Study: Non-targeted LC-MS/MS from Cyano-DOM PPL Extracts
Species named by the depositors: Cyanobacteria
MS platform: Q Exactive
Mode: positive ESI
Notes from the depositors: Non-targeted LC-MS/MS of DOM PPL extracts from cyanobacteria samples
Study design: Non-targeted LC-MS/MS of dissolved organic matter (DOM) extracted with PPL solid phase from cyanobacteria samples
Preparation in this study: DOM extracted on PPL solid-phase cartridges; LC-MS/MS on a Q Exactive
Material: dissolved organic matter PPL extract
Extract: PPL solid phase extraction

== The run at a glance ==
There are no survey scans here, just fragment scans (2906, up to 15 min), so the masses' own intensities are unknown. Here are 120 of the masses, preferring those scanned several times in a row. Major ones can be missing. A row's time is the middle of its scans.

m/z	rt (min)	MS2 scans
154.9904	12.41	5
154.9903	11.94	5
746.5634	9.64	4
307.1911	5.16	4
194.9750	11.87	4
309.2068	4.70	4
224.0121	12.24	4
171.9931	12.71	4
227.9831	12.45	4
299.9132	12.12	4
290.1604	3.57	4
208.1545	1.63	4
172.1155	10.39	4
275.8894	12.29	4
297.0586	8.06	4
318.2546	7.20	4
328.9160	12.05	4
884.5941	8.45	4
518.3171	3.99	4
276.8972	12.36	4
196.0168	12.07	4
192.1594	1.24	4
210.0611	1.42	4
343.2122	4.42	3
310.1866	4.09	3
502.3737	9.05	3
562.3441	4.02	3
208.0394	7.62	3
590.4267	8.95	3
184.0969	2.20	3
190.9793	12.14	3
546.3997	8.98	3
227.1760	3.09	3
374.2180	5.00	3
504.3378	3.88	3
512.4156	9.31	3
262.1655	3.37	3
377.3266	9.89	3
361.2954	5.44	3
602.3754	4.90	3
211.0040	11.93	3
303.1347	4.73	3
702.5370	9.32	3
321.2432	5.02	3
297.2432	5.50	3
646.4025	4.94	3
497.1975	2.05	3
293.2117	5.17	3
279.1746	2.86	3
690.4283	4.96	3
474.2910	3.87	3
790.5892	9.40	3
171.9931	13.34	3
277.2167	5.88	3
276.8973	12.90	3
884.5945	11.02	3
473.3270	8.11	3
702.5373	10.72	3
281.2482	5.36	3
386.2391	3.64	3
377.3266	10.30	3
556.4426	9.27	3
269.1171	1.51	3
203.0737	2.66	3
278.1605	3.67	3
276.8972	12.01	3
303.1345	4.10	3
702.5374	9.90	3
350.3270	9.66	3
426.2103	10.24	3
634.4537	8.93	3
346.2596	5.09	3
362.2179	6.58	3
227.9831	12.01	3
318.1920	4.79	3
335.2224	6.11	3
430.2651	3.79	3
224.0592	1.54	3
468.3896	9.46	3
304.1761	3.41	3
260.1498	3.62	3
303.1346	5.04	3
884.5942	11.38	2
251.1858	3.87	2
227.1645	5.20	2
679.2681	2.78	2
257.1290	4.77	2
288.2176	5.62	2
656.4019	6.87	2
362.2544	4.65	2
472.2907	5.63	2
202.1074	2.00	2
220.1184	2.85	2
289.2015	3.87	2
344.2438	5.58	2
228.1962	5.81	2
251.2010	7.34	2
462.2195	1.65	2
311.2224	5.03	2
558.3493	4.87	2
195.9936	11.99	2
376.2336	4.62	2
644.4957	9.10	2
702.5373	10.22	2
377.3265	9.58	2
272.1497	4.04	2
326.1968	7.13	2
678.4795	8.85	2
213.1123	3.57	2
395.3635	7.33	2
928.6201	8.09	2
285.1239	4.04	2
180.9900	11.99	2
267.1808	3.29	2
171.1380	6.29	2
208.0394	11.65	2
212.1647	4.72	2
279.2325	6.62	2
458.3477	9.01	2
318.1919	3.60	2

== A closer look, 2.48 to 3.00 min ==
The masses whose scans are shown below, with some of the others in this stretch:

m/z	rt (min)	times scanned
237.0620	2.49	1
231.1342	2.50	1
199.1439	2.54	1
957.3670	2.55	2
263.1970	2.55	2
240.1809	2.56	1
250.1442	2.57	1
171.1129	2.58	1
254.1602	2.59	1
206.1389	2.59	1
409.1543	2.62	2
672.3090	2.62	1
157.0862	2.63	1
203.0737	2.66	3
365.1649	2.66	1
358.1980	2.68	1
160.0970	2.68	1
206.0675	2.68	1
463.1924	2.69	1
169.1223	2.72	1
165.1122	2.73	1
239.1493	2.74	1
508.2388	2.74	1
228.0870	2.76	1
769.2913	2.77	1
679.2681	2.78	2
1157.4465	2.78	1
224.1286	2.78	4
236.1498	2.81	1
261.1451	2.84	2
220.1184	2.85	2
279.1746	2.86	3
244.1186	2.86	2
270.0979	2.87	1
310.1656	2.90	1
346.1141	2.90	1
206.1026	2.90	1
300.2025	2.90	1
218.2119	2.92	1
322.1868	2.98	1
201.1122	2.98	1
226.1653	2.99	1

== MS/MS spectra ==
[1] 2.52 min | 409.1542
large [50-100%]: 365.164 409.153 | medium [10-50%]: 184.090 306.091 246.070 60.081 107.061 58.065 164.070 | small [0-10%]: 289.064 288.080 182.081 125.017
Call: Neutral losses: CO2 to 365.164. Formula candidates: C18H25N4O5S+, score 0.50. Top candidate: [M+H]+ of C18H24N4O5S. Under C18H25N4O5S+: fragment formulas: 365.164 C17H25N4O3S+, 306.091 C14H16N3O3S+, 289.064 C14H13N2O3S+, 288.080 C14H14N3O2S+, 246.070 C12H12N3OS+, 184.090 C8H14N3S+, 182.081 C9H12NO3+, 164.070 C9H10NO2+, 107.061 C6H7N2+, 60.081 C3H10N+, 58.065 C3H8N+.

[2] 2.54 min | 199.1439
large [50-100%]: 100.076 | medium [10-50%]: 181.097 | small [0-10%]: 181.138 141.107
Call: Composition C10H19N2O2+; not identified further.
Peaks: 100.076 = C5H10NO+ (loss of C5H9NO)

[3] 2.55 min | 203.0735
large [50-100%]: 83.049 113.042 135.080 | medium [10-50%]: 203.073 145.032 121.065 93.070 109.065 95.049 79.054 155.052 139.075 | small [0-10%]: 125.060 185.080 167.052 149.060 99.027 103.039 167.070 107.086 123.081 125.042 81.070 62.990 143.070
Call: Formula candidates: C9H15O3S+, score 0.82. Under C9H15O3S+: fragment formulas: 167.070 C9H11O3+, 167.052 C9H11OS+, 155.052 C8H11OS+, 149.060 C9H9O2+, 145.032 C6H9O2S+, 139.075 C8H11O2+, 135.080 C9H11O+, 125.060 C7H9O2+, 125.042 C7H9S+, 123.081 C8H11O+, 121.065 C8H9O+, 113.042 C6H9S+, 109.065 C7H9O+, 107.086 C8H11+, 103.039 C4H7O3+, 99.027 C5H7S+, 95.049 C6H7O+, 93.070 C7H9+, 83.049 C5H7O+, 79.054 C6H7+.

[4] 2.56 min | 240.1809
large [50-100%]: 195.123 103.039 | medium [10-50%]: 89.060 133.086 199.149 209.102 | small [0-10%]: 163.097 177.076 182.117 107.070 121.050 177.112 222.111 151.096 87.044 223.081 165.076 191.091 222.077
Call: C10H26NO5+; most likely C10H22O5 as [M+NH4]+. No structure assigned. Likely class: Organooxygen compounds.
Peaks: 195.123 = C8H19O5+ (loss of C2H7N) | 177.112 = C8H17O4+ | 163.097 = C7H15O4+ | 151.096 = C6H15O4+ (loss of C4H11NO) | 121.050 = C4H9O4+ | 107.070 = C4H11O3+ (loss of C6H15NO2) | 103.039 = C4H7O3+ | 89.060 = C4H9O2+
Candidates for C10H22O5 [M+NH4]+, with the chance of each: 3,6,9,12-Tetraoxatetradecan-1-ol, CCOCCOCCOCCOCCO 0.39 | something else 0.61

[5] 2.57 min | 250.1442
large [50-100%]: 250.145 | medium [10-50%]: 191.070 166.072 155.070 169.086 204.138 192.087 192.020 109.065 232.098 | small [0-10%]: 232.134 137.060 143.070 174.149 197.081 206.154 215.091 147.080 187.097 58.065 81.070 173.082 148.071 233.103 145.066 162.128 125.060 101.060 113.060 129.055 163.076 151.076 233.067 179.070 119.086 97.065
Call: Best ion formula, uncertain: C14H20NO3+.
Peaks: 250.145 = precursor | 232.134 = C14H18NO2+ (loss of H2O) | 206.154 = C13H20NO+ (loss of CO2) | 204.138 = C13H18NO+ (loss of CH2O2) | 191.070 = C11H11O3+ (loss of C3H9N) | 179.070 = C10H11O3+ (loss of C4H9N) | 169.086 = C9H13O3+ (loss of C5H7N) | 163.076 = C10H11O2+ (loss of C4H9NO) | 162.128 = C11H16N+ (loss of C3H4O3) | 155.070 = C8H11O3+ (loss of C6H9N) | 151.076 = C9H11O2+ (loss of C5H9NO) | 147.080 = C10H11O+ (loss of C4H9NO2) | 145.066 = C10H9O+ (loss of C4H11NO2) | 143.070 = C7H11O3+ (loss of C7H9N) | 137.060 = C8H9O2+ (loss of C6H11NO) | 129.055 = C6H9O3+ (loss of C8H11N) | 125.060 = C7H9O2+ (loss of C7H11NO) | 119.086 = C9H11+ (loss of C5H9NO3) | 113.060 = C6H9O2+ (loss of C8H11NO) | 109.065 = C7H9O+ (loss of C7H11NO2) | 101.060 = C5H9O2+ (loss of C9H11NO) | 97.065 = C6H9O+ (loss of C8H11NO2) | 81.070 = C6H9+ (loss of C8H11NO3) | 58.065 = C3H8N+ (loss of C11H12O3)

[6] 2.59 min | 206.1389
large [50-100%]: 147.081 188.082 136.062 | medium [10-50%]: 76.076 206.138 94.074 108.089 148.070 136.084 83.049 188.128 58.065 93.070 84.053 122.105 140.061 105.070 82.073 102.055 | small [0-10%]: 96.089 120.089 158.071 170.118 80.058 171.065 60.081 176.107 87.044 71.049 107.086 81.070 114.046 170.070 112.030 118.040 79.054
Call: Composition C9H20NO4+; not identified further.

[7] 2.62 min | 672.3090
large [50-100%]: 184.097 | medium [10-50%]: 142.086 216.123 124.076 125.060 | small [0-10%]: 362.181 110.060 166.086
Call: C28H50NO17+; most likely C28H49NO17 as [M+H]+. No structure assigned. Likely class: Organooxygen compounds.
Peaks: 362.181 = C16H28NO8+ | 216.123 = C10H18NO4+ | 184.097 = C9H14NO3+ | 142.086 = C7H12NO2+ | 125.060 = C7H9O2+ | 124.076 = C7H10NO+ | 110.060 = C6H8NO+

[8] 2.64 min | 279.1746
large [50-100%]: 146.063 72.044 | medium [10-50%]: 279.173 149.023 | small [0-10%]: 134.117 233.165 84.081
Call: Formula candidates: C12H27N2O3S+, score 0.77. Top candidate: [M+H]+ of C12H26N2O3S. Under C12H27N2O3S+: fragment formulas: 146.063 C6H12NOS+, 72.044 C3H6NO+.

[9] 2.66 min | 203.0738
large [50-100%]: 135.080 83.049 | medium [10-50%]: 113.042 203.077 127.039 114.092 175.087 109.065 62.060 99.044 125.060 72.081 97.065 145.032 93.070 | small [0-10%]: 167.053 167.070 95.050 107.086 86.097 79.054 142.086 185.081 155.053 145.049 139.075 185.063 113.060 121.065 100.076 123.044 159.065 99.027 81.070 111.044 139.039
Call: Low-mass fragments fit 142.086 C7H12NO2+, 127.039 C6H7O3+, 125.060 C7H9O2+, 113.060 C6H9O2+, 111.044 C6H7O2+, 109.065 C7H9O+, 107.086 C8H11+, 99.044 C5H7O2+, 97.065 C6H9O+, 95.050 C6H7O+, 93.070 C7H9+, 83.049 C5H7O+, 81.070 C6H9+, 79.054 C6H7+.

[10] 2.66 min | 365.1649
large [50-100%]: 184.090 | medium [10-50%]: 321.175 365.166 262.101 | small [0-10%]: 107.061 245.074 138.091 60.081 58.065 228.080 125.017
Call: Neutral losses: CO2 to 321.175. Formula candidates: C17H25N4O3S+, score 0.57. Top candidate: [M+H]+ of C17H24N4O3S. Under C17H25N4O3S+: fragment formulas: 321.175 C16H25N4OS+, 262.101 C13H16N3OS+, 245.074 C13H13N2OS+, 184.090 C8H14N3S+, 138.091 C8H12NO+, 107.061 C6H7N2+, 60.081 C3H10N+.

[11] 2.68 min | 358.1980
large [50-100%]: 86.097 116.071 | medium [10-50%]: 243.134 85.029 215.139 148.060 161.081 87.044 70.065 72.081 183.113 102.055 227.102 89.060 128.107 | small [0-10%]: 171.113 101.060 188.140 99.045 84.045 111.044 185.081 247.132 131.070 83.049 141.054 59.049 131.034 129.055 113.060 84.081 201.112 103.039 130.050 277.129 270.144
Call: C16H28N3O6+; most likely C16H27N3O6 as [M+H]+. No structure assigned.
Peaks: 270.144 = C12H20N3O4+ (loss of C4H8O2) | 247.132 = C15H19O3+ | 243.134 = C11H19N2O4+ (loss of C5H9NO2) | 215.139 = C10H19N2O3+ (loss of C6H9NO3) | 201.112 = C10H17O4+ (loss of C6H11N3O2) | 188.140 = C8H18N3O2+ (loss of C8H10O4) | 185.081 = C9H13O4+ (loss of C7H15N3O2) | 183.113 = C9H15N2O2+ (loss of C7H13NO4) | 171.113 = C8H15N2O2+ (loss of C8H13NO4) | 161.081 = C7H13O4+ (loss of C9H15N3O2) | 148.060 = C5H10NO4+ | 141.054 = C7H9O3+ | 131.070 = C6H11O3+ | 131.034 = C5H7O4+ | 130.050 = C5H8NO3+ | 129.055 = C6H9O3+ | 128.107 = C7H14NO+ | 116.071 = C5H10NO2+ | 113.060 = C6H9O2+ | 111.044 = C6H7O2+ | 103.039 = C4H7O3+ | 102.055 = C4H8NO2+ | 101.060 = C5H9O2+ | 99.045 = C5H7O2+ | 89.060 = C4H9O2+ | 87.044 = C4H7O2+ | 86.097 = C5H12N+ | 85.029 = C4H5O2+ | 84.081 = C5H10N+ | 84.045 = C4H6NO+ | 83.049 = C5H7O+ | 72.081 = C4H10N+ | 70.065 = C4H8N+ | 59.049 = C3H7O+

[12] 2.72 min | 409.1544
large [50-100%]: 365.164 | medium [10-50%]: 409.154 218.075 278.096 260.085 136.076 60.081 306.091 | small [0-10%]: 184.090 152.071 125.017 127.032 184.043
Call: Best ion formula, uncertain: C18H25N4O5S+.
Peaks: 409.154 = precursor | 365.164 = C17H25N4O3S+ (loss of CO2) | 306.091 = C14H16N3O3S+ (loss of C4H9NO2) | 278.096 = C13H16N3O2S+ (loss of C5H9NO3) | 260.085 = C13H14N3OS+ (loss of C5H11NO4) | 218.075 = C11H12N3S+ (loss of C7H13NO5) | 184.090 = C8H14N3S+ | 152.071 = C8H10NO2+ | 136.076 = C8H10NO+ | 127.032 = C5H7N2S+ | 125.017 = C5H5N2S+ | 60.081 = C3H10N+

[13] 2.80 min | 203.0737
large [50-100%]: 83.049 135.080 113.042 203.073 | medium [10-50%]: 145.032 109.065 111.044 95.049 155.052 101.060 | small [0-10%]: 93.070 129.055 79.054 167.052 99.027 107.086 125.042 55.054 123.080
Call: Formula candidates: C9H15O3S+, score 0.89. Under C9H15O3S+: fragments: 167.052 C9H11OS+, 155.052 C8H11OS+, 145.032 C6H9O2S+, 135.080 C9H11O+, 129.055 C6H9O3+, 125.042 C7H9S+, 113.042 C6H9S+, 111.044 C6H7O2+, 109.065 C7H9O+, 107.086 C8H11+, 101.060 C5H9O2+, 99.027 C5H7S+, 95.049 C6H7O+, 93.070 C7H9+, 83.049 C5H7O+, 79.054 C6H7+.

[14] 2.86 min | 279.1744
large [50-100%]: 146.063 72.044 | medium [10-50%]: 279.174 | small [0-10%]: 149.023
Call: Formula candidates: C12H27N2O3S+, score 0.71. Top candidate: [M+H]+ of C12H26N2O3S. Under C12H27N2O3S+: fragments: 146.063 C6H12NOS+, 72.044 C3H6NO+.

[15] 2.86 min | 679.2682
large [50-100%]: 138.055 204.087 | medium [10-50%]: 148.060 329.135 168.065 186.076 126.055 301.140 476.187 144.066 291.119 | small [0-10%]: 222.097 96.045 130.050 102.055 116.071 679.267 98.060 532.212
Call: Putatively (NAG)(anNAM)-Ae (C27H42N4O16, [M+H]+): CC(=O)NC1C(OC2C3COC(O3)C(NC(C)=O)C2OC(C)C(=O)NC(C)C(=O)NC(CCC(=O)O)C(=O)O)OC(CO)C(O)C1O. Belongs to Organic acids and derivatives > Carboxylic acids and derivatives.
Peaks: 679.267 = precursor | 329.135 = C14H21N2O7+ | 301.140 = C13H21N2O6+ | 291.119 = C11H19N2O7+ from *OC(C)C(=O)NC(C)C(=O)NC(CCC(=O)O)C(=O)O | 204.087 = C8H14NO5+ HexNAc oxonium | 186.076 = C8H12NO4+ | 168.065 = C8H10NO3+ | 148.060 = C5H10NO4+ from *NC(CCC(=O)O)C(=O)O | 144.066 = C6H10NO3+ | 138.055 = C7H8NO2+ | 130.050 = C5H8NO3+ | 126.055 = C6H8NO2+ | 116.071 = C5H10NO2+ | 102.055 = C4H8NO2+ | 98.060 = C5H8NO+ | 96.045 = C5H6NO+

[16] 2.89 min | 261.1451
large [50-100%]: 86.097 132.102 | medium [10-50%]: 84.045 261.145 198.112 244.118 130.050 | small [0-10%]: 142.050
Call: gamma-Glutamylleucine, C11H20N2O5, [M+H]+, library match (level 2). SMILES CC(C)CC(NC(=O)CCC(N)C(=O)O)C(=O)O Stereochemistry is not determined. Class: Organic acids and derivatives > Carboxylic acids and derivatives.
Peaks: 261.145 = precursor | 244.118 = C11H18NO5+ (loss of NH3) | 198.112 = C10H16NO3+ (loss of CH5NO2) | 142.050 = C6H8NO3+ (loss of C5H13NO2) | 132.102 = C6H14NO2+ (loss of C5H7NO3) | 130.050 = C5H8NO3+ (loss of C6H13NO2) | 86.097 = C5H12N+ (loss of C6H9NO5) | 84.045 = C4H6NO+ (loss of C7H15NO4)

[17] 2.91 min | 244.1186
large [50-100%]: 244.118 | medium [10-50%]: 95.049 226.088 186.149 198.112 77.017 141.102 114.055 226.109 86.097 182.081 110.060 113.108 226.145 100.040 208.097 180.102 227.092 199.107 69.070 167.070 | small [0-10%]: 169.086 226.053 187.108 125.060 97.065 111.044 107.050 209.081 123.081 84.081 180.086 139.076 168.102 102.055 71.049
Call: Elutes with scan 16, and the two masses fit one molecule, C11H20N2O5, as [M+H]+ there and [M+H-NH3]+ here. The ion is then C11H18NO5+.
Peaks: 244.118 = precursor | 209.081 = C11H13O4+ (loss of H2O + NH3) | 208.097 = C11H14NO3+ (loss of 2 H2O) | 198.112 = C10H16NO3+ (loss of CH2O2) | 182.081 = C9H12NO3+ (loss of C2H6O2) | 180.102 = C10H14NO2+ (loss of CH2O2 + H2O) | 169.086 = C9H13O3+ (loss of C2H5NO2) | 168.102 = C9H14NO2+ (loss of C2H4O3) | 167.070 = C9H11O3+ (loss of C2H7NO2) | 139.076 = C8H11O2+ (loss of C3H7NO3) | 125.060 = C7H9O2+ (loss of C4H9NO3) | 123.081 = C8H11O+ (loss of C3H7NO4) | 114.055 = C5H8NO2+ (loss of C6H10O3) | 111.044 = C6H7O2+ (loss of C5H11NO3) | 110.060 = C6H8NO+ (loss of C5H10O4) | 107.050 = C7H7O+ (loss of C4H11NO4) | 102.055 = C4H8NO2+ (loss of C7H10O3) | 100.040 = C4H6NO2+ (loss of C7H12O3) | 97.065 = C6H9O+ (loss of C5H9NO4) | 95.049 = C6H7O+ (loss of C5H11NO4) | 86.097 = C5H12N+ (loss of C6H6O5) | 84.081 = C5H10N+ (loss of C6H8O5) | 71.049 = C4H7O+ (loss of C7H11NO4) | 69.070 = C5H9+ (loss of C6H9NO5)

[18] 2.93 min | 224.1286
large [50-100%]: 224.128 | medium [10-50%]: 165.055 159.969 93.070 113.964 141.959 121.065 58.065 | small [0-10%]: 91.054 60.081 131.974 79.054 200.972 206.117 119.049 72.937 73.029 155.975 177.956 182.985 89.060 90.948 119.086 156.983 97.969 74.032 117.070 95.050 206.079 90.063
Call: Composition C12H18NO3+; not identified further.
Peaks: 224.128 = precursor | 206.117 = C12H16NO2+ (loss of H2O) | 165.055 = C9H9O3+ (loss of C3H9N) | 121.065 = C8H9O+ (loss of C4H9NO2) | 119.086 = C9H11+ (loss of C3H7NO3) | 119.049 = C8H7O+ (loss of C4H11NO2) | 93.070 = C7H9+ (loss of C5H9NO3) | 91.054 = C7H7+ (loss of C5H11NO3) | 79.054 = C6H7+ (loss of C6H11NO3) | 73.029 = C3H5O2+ (loss of C9H13NO) | 60.081 = C3H10N+ (loss of C9H8O3) | 58.065 = C3H8N+ (loss of C9H10O3)

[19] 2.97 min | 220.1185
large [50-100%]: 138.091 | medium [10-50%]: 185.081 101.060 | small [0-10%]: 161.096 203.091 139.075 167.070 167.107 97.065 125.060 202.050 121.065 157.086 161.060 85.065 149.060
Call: Composition C9H18NO5+; not identified further. This scan alone may not settle the call.
Peaks: 203.091 = C9H15O5+ (loss of NH3) | 185.081 = C9H13O4+ (loss of H2O + NH3) | 167.070 = C9H11O3+ (loss of 2 H2O + NH3) | 157.086 = C8H13O3+ (loss of CH5NO2) | 139.075 = C8H11O2+ | 138.091 = C8H12NO+ | 125.060 = C7H9O2+ | 121.065 = C8H9O+ | 101.060 = C5H9O2+ (loss of C4H9NO3) | 97.065 = C6H9O+ (loss of C3H9NO4) | 85.065 = C5H9O+ (loss of C4H9NO4)

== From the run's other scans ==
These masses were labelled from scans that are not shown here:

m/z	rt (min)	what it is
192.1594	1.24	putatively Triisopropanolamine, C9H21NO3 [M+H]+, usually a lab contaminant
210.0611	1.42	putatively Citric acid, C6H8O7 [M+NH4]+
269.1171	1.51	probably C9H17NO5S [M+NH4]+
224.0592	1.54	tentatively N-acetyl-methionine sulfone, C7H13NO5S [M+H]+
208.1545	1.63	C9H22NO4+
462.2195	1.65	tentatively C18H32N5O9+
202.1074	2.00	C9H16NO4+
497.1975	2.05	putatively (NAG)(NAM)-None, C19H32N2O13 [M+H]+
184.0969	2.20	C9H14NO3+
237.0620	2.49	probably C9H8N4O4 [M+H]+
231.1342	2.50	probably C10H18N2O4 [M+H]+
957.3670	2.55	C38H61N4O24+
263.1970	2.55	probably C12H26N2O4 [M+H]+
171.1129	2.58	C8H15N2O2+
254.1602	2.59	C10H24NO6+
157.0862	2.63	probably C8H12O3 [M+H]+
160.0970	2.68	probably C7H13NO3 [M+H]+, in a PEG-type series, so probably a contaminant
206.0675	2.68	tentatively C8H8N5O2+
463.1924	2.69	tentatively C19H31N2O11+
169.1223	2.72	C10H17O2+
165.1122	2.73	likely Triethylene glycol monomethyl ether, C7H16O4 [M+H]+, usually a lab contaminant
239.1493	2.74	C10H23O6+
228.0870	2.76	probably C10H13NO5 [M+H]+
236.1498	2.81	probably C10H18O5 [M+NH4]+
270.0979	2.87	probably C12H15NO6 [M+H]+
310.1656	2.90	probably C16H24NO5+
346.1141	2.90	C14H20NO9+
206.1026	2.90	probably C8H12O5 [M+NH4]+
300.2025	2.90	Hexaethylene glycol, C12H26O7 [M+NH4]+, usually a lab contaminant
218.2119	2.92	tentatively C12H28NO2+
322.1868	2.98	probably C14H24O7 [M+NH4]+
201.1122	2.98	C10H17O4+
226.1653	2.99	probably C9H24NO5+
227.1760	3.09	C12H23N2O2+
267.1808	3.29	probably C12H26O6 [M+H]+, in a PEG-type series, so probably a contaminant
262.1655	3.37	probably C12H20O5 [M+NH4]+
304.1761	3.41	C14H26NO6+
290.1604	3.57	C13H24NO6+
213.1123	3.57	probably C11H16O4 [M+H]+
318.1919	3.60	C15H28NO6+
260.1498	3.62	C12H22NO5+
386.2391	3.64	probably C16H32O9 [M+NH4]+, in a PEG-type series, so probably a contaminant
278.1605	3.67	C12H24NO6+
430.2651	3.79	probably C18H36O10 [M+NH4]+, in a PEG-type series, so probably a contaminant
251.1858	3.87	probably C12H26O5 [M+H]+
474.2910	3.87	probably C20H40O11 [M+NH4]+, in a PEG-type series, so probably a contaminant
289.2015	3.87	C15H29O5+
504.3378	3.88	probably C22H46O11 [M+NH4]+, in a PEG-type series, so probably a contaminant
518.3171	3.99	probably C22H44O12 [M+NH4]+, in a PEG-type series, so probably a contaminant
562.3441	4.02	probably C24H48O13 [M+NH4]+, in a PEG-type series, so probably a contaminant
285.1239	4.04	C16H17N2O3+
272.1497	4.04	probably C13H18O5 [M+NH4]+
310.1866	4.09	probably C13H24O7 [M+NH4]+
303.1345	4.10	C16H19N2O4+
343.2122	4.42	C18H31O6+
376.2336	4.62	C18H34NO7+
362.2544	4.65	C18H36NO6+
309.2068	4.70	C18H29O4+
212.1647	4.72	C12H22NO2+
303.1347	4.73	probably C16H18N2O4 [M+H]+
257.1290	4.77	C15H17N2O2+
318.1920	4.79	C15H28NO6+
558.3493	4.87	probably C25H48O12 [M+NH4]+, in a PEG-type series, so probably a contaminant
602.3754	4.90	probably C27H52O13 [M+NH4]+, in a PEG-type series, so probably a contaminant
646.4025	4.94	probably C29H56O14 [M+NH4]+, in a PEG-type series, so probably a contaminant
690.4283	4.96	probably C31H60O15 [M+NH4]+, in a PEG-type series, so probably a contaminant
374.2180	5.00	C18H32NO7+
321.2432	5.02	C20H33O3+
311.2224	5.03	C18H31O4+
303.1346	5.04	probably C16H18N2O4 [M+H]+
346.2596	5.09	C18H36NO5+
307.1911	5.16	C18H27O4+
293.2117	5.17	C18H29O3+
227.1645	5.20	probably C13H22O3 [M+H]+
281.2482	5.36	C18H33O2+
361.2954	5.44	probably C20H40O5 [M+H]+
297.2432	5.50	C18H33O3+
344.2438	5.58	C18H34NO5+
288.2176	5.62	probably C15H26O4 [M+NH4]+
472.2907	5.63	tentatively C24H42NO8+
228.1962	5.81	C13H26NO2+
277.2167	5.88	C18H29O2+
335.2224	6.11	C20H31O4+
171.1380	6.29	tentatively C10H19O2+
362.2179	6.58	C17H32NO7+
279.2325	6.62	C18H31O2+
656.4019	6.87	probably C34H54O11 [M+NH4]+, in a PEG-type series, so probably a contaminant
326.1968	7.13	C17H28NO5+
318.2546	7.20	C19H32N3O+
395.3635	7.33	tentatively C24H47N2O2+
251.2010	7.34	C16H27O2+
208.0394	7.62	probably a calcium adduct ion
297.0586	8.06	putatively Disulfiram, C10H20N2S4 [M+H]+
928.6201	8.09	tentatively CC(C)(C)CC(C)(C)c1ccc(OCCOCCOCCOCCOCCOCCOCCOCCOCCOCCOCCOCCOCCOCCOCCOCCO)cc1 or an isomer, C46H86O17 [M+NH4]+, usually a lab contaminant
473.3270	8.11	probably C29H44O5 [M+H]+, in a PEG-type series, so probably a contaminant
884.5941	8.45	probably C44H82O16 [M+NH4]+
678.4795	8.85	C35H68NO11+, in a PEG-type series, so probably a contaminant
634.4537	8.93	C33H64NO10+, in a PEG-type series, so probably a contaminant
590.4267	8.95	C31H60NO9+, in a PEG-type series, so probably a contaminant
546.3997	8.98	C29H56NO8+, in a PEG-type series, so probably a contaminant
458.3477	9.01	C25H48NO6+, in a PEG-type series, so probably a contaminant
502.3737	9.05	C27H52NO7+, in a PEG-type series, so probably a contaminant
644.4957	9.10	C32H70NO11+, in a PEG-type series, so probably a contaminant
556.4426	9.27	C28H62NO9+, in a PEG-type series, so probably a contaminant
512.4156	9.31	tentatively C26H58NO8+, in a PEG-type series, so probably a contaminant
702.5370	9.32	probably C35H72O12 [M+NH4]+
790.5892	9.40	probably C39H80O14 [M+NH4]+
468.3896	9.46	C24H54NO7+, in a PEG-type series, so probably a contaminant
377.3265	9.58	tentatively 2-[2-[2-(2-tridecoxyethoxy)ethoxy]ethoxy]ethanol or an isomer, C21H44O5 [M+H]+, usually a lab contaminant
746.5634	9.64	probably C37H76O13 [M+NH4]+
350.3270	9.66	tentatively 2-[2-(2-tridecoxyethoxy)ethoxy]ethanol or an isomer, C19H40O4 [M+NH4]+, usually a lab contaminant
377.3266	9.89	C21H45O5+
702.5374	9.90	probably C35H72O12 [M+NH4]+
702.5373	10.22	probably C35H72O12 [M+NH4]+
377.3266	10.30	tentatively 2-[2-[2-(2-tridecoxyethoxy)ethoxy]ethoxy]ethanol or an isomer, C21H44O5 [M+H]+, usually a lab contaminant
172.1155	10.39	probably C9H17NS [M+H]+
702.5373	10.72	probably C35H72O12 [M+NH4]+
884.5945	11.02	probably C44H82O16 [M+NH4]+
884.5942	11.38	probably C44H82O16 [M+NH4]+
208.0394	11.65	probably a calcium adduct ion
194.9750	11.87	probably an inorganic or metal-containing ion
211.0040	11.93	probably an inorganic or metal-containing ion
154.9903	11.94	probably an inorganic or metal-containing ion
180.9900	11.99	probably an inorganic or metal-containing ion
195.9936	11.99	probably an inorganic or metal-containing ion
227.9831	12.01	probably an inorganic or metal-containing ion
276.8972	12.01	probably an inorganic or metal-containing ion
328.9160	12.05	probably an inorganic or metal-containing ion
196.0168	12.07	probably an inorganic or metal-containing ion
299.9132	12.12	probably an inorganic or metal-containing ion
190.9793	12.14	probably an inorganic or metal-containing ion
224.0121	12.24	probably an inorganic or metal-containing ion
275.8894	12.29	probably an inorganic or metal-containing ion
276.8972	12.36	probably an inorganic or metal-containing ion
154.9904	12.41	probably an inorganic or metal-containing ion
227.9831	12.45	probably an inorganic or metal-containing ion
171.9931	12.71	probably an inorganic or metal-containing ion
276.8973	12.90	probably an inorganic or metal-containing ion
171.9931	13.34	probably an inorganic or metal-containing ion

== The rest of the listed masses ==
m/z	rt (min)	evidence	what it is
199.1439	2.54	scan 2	C10H19N2O2+
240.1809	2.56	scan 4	probably C10H22O5 [M+NH4]+
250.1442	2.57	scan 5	tentatively C14H20NO3+
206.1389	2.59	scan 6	probably C9H20NO4+
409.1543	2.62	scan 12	tentatively C18H25N4O5S+
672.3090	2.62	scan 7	probably C28H49NO17 [M+H]+
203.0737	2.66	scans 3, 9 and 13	unknown
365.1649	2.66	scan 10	unknown
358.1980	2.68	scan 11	probably C16H27N3O6 [M+H]+
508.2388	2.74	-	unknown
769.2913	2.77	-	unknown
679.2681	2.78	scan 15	putatively (NAG)(anNAM)-Ae, C27H42N4O16 [M+H]+
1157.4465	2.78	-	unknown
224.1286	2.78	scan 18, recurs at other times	C12H18NO3+ (perhaps background, or a peak's tail)
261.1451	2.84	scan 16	putatively gamma-Glutamylleucine or an isomer, C11H20N2O5 [M+H]+
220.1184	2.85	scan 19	probably C9H18NO5+
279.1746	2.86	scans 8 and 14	unknown
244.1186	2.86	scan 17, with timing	probably [M+H-NH3]+ of the molecule that gives 261.1451 (putatively gamma-Glutamylleucine or an isomer)
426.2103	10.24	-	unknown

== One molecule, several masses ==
- At 2.84 min, 2 masses probably come from one molecule, putatively gamma-Glutamylleucine or an isomer (C11H20N2O5): 261.1451 [M+H]+ and 244.1186 [M+H-NH3]+.